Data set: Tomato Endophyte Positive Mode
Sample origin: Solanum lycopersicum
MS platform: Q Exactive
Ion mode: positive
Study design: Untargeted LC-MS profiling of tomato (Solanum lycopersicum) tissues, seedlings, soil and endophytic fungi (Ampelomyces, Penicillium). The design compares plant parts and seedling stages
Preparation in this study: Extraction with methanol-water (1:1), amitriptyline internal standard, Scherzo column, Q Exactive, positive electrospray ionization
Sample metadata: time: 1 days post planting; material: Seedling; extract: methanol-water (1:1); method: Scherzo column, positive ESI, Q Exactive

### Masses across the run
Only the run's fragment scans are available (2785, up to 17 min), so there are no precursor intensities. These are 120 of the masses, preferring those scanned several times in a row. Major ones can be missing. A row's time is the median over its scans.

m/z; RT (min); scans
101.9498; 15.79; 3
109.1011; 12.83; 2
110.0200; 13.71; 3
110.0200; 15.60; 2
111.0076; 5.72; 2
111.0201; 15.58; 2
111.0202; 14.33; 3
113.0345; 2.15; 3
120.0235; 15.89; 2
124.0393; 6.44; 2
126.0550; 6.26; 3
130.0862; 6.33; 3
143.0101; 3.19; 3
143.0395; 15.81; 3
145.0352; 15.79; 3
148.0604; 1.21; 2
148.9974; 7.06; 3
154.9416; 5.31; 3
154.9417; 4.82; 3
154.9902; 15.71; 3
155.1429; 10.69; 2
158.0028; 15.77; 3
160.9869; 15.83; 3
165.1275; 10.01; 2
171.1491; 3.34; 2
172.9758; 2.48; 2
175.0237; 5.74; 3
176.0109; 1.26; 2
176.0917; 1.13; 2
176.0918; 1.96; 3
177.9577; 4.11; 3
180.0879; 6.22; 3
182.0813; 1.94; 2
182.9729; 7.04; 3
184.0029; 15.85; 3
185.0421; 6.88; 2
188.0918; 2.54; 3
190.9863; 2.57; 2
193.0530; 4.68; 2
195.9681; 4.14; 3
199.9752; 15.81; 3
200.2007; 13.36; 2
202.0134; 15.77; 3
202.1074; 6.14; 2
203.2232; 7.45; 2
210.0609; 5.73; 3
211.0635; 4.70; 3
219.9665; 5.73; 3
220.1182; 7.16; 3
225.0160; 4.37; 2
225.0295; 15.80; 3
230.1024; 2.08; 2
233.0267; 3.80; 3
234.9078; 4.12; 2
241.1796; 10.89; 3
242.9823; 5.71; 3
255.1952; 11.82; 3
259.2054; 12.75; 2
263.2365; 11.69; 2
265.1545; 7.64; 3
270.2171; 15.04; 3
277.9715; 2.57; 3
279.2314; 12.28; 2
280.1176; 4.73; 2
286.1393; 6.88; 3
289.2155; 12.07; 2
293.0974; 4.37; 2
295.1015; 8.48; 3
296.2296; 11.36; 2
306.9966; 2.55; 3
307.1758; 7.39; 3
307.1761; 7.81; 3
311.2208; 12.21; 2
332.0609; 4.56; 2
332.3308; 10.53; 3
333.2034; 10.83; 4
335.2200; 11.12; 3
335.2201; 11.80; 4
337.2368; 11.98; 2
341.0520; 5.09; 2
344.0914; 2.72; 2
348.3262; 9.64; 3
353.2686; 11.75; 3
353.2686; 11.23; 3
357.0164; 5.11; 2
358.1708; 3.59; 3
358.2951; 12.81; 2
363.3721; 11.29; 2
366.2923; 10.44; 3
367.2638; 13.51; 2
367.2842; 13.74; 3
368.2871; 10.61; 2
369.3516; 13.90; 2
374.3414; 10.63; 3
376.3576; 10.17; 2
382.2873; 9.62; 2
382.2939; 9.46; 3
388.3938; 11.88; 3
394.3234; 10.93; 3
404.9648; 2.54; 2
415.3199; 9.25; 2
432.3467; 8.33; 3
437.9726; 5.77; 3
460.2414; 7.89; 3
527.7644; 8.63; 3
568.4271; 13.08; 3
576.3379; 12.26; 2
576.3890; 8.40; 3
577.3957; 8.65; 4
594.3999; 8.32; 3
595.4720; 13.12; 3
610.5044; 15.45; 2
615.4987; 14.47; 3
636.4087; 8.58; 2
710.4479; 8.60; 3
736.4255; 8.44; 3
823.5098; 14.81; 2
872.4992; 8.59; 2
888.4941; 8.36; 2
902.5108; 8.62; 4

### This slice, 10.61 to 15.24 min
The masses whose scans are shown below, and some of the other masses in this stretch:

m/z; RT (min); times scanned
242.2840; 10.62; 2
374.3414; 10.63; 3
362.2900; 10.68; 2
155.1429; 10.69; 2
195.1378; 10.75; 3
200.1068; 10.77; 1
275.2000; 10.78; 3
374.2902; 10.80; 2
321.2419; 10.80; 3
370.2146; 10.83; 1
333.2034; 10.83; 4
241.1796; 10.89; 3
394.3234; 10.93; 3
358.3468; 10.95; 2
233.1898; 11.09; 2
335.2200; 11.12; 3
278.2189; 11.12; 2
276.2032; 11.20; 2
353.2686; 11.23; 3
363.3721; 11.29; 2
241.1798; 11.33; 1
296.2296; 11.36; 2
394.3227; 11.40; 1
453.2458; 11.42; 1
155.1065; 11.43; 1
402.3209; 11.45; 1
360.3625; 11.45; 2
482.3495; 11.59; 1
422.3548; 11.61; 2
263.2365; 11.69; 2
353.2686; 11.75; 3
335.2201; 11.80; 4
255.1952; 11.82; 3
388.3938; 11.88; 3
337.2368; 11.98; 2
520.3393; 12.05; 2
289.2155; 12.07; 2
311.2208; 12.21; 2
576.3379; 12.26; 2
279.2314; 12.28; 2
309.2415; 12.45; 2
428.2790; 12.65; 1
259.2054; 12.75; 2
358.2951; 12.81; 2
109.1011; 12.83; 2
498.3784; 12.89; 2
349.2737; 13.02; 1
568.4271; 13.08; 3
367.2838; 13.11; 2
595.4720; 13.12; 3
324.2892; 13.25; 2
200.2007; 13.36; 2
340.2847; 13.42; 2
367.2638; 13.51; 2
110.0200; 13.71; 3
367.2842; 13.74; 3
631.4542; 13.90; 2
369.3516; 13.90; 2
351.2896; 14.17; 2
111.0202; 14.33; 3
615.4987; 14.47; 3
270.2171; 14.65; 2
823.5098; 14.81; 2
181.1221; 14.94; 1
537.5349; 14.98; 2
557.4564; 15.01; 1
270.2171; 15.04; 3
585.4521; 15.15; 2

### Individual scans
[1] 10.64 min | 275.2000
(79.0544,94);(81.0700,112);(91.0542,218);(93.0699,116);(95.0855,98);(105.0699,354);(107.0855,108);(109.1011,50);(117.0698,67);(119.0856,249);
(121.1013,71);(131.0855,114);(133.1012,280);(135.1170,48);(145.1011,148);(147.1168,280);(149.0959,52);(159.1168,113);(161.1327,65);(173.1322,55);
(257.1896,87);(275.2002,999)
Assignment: Fragments: 147.1168 C11H15+, 105.0699 C8H9+. Composition C18H27O2+; not identified further. Estimated probability 1.00. Class: Fatty Acyls. May be an in-source fragment.

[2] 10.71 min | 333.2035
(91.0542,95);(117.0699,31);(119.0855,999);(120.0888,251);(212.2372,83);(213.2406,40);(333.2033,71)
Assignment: Likely formula C18H30O4 ([M+Na]+, ion C18H30NaO4+). Estimated probability 0.90.

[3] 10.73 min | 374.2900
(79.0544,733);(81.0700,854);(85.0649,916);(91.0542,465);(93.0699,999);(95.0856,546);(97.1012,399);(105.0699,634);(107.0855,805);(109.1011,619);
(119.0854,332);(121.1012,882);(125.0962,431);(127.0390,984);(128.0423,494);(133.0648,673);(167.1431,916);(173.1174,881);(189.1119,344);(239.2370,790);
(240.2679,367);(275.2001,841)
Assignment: Peaks explained: 167.1431 C11H19O+, 127.0390 C6H7O3+, 93.0699 C7H9+, 85.0649 C5H9O+. Composition C20H40NO5+; not identified further. Estimated probability 0.97.

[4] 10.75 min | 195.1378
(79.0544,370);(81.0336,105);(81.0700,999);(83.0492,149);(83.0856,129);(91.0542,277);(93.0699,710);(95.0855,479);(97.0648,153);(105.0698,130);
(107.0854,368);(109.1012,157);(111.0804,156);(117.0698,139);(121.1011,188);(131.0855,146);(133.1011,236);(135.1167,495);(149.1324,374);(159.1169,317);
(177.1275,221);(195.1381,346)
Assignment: Peaks explained: 135.1167 C10H15+, 95.0855 C7H11+, 93.0699 C7H9+, 81.0700 C6H9+. Composition C12H19O2+; not identified further. May be an in-source fragment. Estimated probability 1.00.

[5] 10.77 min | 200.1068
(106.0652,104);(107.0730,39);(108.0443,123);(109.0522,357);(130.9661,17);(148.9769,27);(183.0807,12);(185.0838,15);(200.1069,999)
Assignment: Assigned product ions: 108.0443 C6H6NO+, 106.0652 C7H8N+. Tentatively 3-(4-methylanilino)phenol, Cc1ccc(Nc2cccc(O)c2)cc1 or a related isomer (C13H13NO, [M+H]+). Estimated probability 0.50. Class: Benzene and substituted derivatives.

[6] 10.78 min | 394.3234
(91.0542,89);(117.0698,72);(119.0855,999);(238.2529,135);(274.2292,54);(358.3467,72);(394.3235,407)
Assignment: Fragments with one fitting formula: 119.0855 C9H11+, 117.0698 C9H9+, 91.0542 C7H7+.

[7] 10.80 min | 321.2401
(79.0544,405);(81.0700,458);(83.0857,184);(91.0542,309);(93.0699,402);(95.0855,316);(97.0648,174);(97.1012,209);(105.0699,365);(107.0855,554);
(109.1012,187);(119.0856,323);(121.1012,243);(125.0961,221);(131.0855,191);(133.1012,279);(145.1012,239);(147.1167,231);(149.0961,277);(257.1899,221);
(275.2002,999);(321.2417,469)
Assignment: Fragment formulas: 275.2002 C18H27O2+, 107.0855 C8H11+. Tentatively the lipid FA 18:4;O ethyl ester (C20H32O3, [M+H]+). Estimated probability 0.69.

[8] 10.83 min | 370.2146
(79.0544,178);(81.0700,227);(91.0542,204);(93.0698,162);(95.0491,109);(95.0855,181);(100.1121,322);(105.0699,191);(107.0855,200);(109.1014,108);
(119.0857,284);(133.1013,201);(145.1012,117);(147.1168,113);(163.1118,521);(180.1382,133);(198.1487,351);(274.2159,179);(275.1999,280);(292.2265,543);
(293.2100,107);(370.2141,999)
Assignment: Fragments with one fitting formula: 163.1118 C11H15O+, 119.0857 C9H11+, 100.1121 C6H14N+, 91.0542 C7H7+, 81.0700 C6H9+.

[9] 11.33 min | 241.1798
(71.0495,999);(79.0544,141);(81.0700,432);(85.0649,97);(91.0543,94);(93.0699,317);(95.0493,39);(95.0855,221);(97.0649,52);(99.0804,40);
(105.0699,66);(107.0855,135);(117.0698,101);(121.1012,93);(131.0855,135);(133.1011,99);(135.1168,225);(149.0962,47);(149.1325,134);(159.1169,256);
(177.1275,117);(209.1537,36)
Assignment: Assigned ions: 159.1169 C12H15+, 93.0699 C7H9+, 81.0700 C6H9+, 71.0495 C4H7O+. Likely formula C14H24O3 ([M+H]+, ion C14H25O3+). Estimated probability 0.87.
Possible structures for C14H24O3 [M+H]+ (probability): methyl 12-methoxydodeca-9,11-dienoate, COC=CC=CCCCCCCCC(=O)OC, p=0.21; something else, p=0.79

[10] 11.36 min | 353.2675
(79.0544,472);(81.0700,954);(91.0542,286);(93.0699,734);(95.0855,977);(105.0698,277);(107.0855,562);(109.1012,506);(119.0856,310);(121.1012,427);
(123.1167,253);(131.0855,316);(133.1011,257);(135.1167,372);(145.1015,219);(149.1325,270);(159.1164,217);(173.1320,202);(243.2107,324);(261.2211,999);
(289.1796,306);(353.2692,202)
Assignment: Fragment formulas: 261.2211 C18H29O+, 95.0855 C7H11+, 81.0700 C6H9+. Tentatively the lipid MG 18:3 (C21H36O4, [M+H]+). Estimated probability 0.56.

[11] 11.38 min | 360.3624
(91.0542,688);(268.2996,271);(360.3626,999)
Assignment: Fragment formulas: 268.2996 C18H38N+, 91.0542 C7H7+. [M]+ of C25H46N: Cetalkonium, CCCCCCCCCCCCCCCC[N+](C)(C)Cc1ccccc1, or an isomer much like it. Estimated probability 0.97. Class: Benzene and substituted derivatives.

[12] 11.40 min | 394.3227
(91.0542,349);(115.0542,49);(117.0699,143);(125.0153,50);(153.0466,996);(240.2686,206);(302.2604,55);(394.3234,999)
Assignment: Best ion formula, uncertain: C25H45ClN+. A better scan would help confirm this. Estimated probability 0.78.
Possible structures for C25H45ClN [M]+ (probability): benzyl-(16-chlorohexadecyl)-dimethylazanium, C[N+](C)(CCCCCCCCCCCCCCCCCl)Cc1ccccc1, p=0.16; benzyl-(1-chlorohexadecyl)-dimethylazanium, CCCCCCCCCCCCCCCC(Cl)[N+](C)(C)Cc1ccccc1, p=0.05; something else, p=0.79

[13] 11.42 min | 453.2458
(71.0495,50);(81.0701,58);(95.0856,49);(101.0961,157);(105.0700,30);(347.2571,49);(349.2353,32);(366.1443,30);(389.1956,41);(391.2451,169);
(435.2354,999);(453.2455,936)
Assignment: Assigned product ions: 435.2354 C22H36NaO7+, 391.2451 C21H36NaO5+, 101.0961 C6H13O+, 81.0701 C6H9+. Likely formula C22H38O8 ([M+Na]+, ion C22H38NaO8+). Estimated probability 0.81.

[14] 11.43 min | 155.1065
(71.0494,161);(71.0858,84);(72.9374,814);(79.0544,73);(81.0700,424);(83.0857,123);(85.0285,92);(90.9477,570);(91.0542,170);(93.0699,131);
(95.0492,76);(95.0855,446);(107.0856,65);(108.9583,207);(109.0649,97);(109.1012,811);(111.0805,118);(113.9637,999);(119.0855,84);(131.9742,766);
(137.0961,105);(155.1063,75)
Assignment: Assigned product ions: 109.1012 C8H13+, 95.0855 C7H11+. Likely formula C9H14O2 ([M+H]+, ion C9H15O2+). Much of the strong signal is not assigned to this ion.

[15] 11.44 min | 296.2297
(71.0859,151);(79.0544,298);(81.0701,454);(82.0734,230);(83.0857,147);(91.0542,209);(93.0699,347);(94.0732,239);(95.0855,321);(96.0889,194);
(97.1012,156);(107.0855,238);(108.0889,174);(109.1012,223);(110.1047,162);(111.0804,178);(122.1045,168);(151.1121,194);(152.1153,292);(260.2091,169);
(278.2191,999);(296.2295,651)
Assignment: Composition C18H31O3+; not identified further. Estimated probability 0.98. Class: Fatty Acyls. What was isolated is the M+1 isotope of that ion.

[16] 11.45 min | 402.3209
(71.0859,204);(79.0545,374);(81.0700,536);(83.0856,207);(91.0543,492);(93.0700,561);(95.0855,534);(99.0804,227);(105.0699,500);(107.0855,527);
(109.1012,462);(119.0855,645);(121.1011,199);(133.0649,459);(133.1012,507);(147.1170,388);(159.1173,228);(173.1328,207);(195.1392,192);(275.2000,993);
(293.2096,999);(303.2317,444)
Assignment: Fragments with one fitting formula: 119.0855 C9H11+, 107.0855 C8H11+, 95.0855 C7H11+, 93.0700 C7H9+, 81.0700 C6H9+.

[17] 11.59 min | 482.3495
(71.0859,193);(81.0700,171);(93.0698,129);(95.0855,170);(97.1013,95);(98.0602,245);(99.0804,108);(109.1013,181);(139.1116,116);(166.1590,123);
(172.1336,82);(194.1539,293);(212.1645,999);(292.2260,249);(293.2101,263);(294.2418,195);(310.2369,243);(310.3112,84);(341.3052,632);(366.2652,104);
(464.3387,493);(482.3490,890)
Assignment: Tentative formulas, best first: C27H48NO6+ 0.80. Top candidate: [M+H]+ of C27H47NO6. If C27H48NO6+: assigned product ions: 464.3387 C27H46NO5+, 341.3052 C21H41O3+, 212.1645 C12H22NO2+, 194.1539 C12H20NO+. Precursor loses H2O to 464.3387.

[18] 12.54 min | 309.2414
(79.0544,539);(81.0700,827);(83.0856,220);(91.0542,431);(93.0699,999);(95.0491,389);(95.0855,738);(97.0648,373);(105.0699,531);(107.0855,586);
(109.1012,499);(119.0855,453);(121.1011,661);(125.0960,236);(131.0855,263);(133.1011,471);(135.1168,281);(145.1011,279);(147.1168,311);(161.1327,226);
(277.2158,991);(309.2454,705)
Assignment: Fragments: 121.1011 C9H13+, 107.0855 C8H11+, 95.0855 C7H11+, 93.0699 C7H9+, 81.0700 C6H9+, 79.0544 C6H7+. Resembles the [M+H]+ spectrum of FA 18:2;O (m/z 297.2424); the precursor differs by +C. Likely C19H32O3, observed as [M+H]+. The scaffold is a hypothesis.

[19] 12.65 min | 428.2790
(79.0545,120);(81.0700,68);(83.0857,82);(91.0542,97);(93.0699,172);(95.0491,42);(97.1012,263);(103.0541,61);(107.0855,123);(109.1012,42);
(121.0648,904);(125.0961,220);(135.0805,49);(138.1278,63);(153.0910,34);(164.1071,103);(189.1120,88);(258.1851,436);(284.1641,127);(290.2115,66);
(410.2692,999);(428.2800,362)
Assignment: Fragment formulas: 410.2692 C26H36NO3+, 258.1851 C17H24NO+, 121.0648 C8H9O+. Composition C26H38NO4+; not identified further. Estimated probability 1.00.

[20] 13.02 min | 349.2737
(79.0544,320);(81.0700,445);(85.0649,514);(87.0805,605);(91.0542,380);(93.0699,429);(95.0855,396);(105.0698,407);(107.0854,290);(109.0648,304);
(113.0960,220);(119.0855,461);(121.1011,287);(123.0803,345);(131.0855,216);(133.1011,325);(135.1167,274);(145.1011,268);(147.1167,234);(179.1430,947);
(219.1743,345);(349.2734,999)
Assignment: Assigned ions: 179.1430 C12H19O+, 119.0855 C9H11+, 93.0699 C7H9+, 87.0805 C5H11O+, 85.0649 C5H9O+, 81.0700 C6H9+. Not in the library, but it fragments like FA 20:5 ethyl ester offset by +18.0106 = +H2O. Ion formula C22H37O3+. The formula is firmer than the structure.

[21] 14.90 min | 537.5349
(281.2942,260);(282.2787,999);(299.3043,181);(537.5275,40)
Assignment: Assigned ions: 299.3043 C18H39N2O+, 282.2787 C18H36NO+, 281.2942 C18H37N2+. Likely N-[2-(hexadecanoylamino)ethyl]hexadecanamide, CCCCCCCCCCCCCCCC(=O)NCCNC(=O)CCCCCCCCCCCCCCC or a close isomer (C34H68N2O2, [M+H]+). Estimated probability 0.73. Class: Fatty Acyls.

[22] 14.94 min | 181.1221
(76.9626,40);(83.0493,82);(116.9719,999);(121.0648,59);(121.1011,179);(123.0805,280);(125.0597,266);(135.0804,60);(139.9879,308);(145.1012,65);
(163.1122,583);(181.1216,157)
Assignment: Assigned product ions: 163.1122 C11H15O+, 145.1012 C11H13+, 125.0597 C7H9O2+, 123.0805 C8H11O+, 121.1011 C9H13+, 83.0493 C5H7O+. Likely formula C11H16O2 ([M+H]+, ion C11H17O2+). Estimated probability 0.80.
Possible structures for C11H16O2 [M+H]+ (probability): CC(=O)C1=C(C)CC(=O)CC1(C)C (in silico), p=0.10; Dihydroactinidiolide, CC1(C)CCCC2(C)OC(=O)C=C12, p=0.08; 2,6,6-trimethyl-2,3,5,7-tetrahydro-1-benzofuran-4-one, CC1CC2=C(CC(C)(C)CC2=O)O1, p=0.03; something else, p=0.79

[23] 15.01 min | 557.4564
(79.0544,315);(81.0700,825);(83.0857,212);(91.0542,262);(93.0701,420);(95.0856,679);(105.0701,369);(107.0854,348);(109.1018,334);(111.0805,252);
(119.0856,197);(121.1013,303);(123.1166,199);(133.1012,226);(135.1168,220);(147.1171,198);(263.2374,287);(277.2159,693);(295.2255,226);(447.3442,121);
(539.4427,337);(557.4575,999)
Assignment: Composition C36H61O4+; not identified further. A better scan would help confirm this. Estimated probability 0.94.

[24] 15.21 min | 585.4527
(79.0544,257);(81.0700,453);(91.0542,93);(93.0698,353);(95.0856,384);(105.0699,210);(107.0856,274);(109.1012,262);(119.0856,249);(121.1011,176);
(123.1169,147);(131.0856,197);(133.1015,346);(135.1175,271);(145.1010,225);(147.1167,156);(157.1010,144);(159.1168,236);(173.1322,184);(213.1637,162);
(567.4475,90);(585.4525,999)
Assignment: Peaks explained: 95.0856 C7H11+, 81.0700 C6H9+. Best ion formula, uncertain: C37H61O5+.

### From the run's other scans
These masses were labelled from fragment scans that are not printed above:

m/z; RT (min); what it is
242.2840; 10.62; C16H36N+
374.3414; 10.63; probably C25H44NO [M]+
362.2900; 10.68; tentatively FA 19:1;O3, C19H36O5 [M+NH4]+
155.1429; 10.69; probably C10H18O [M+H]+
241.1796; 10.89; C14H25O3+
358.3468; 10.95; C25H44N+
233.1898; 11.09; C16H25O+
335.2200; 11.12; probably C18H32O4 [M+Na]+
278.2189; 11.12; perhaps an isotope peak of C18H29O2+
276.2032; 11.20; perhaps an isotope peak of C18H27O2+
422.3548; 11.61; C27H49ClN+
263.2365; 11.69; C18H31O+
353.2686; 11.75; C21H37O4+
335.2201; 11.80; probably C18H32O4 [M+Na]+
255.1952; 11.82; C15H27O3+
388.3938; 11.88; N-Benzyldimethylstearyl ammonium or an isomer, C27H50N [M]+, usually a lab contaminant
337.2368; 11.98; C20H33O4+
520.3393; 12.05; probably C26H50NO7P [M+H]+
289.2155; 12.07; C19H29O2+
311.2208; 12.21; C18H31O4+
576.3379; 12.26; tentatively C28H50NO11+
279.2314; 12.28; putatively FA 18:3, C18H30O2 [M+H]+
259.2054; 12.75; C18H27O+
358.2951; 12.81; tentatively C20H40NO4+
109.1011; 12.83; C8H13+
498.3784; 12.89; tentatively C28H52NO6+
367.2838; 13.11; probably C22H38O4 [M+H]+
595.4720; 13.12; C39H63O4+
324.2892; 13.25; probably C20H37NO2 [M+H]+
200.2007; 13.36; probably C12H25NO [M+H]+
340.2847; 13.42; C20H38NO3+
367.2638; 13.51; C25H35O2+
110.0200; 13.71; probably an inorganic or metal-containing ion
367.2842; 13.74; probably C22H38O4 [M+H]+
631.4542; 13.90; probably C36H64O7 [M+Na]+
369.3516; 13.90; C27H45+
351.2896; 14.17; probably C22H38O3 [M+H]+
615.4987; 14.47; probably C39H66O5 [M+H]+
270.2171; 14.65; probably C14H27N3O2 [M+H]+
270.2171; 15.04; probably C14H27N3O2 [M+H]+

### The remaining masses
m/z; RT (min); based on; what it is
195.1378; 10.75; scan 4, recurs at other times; C12H19O2+ (perhaps background, or a peak's tail)
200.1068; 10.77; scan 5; tentatively 3-(4-methylanilino)phenol or an isomer, C13H13NO [M+H]+
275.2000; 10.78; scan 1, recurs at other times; C18H27O2+ (perhaps background, or a peak's tail)
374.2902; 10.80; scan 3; C20H40NO5+
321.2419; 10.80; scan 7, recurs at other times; tentatively FA 18:4;O ethyl ester, C20H32O3 [M+H]+ (perhaps background, or a peak's tail)
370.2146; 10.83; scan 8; unknown
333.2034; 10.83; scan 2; probably C18H30O4 [M+Na]+
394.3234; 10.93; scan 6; unknown
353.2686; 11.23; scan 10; tentatively MG 18:3, C21H36O4 [M+H]+
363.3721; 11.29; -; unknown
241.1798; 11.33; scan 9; probably C14H24O3 [M+H]+
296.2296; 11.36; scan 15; perhaps an isotope peak of C18H31O3+
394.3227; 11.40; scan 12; tentatively C25H45ClN+
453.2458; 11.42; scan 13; probably C22H38O8 [M+Na]+
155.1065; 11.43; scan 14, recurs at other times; probably C9H14O2 [M+H]+ (the spectrum may be mixed) (perhaps background, or a peak's tail)
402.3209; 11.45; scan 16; unknown
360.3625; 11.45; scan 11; Cetalkonium or an isomer, C25H46N [M]+, usually a lab contaminant
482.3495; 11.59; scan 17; unknown
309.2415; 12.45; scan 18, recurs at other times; probably C19H32O3 [M+H]+ (perhaps background, or a peak's tail)
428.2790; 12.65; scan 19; C26H38NO4+
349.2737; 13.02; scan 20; C22H37O3+
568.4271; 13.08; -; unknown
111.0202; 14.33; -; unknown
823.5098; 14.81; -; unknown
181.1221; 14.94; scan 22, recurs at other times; probably C11H16O2 [M+H]+ (perhaps background, or a peak's tail)
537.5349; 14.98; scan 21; likely N-[2-(hexadecanoylamino)ethyl]hexadecanamide or an isomer, C34H68N2O2 [M+H]+, usually a lab contaminant
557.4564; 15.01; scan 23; probably C36H61O4+
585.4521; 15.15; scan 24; tentatively C37H61O5+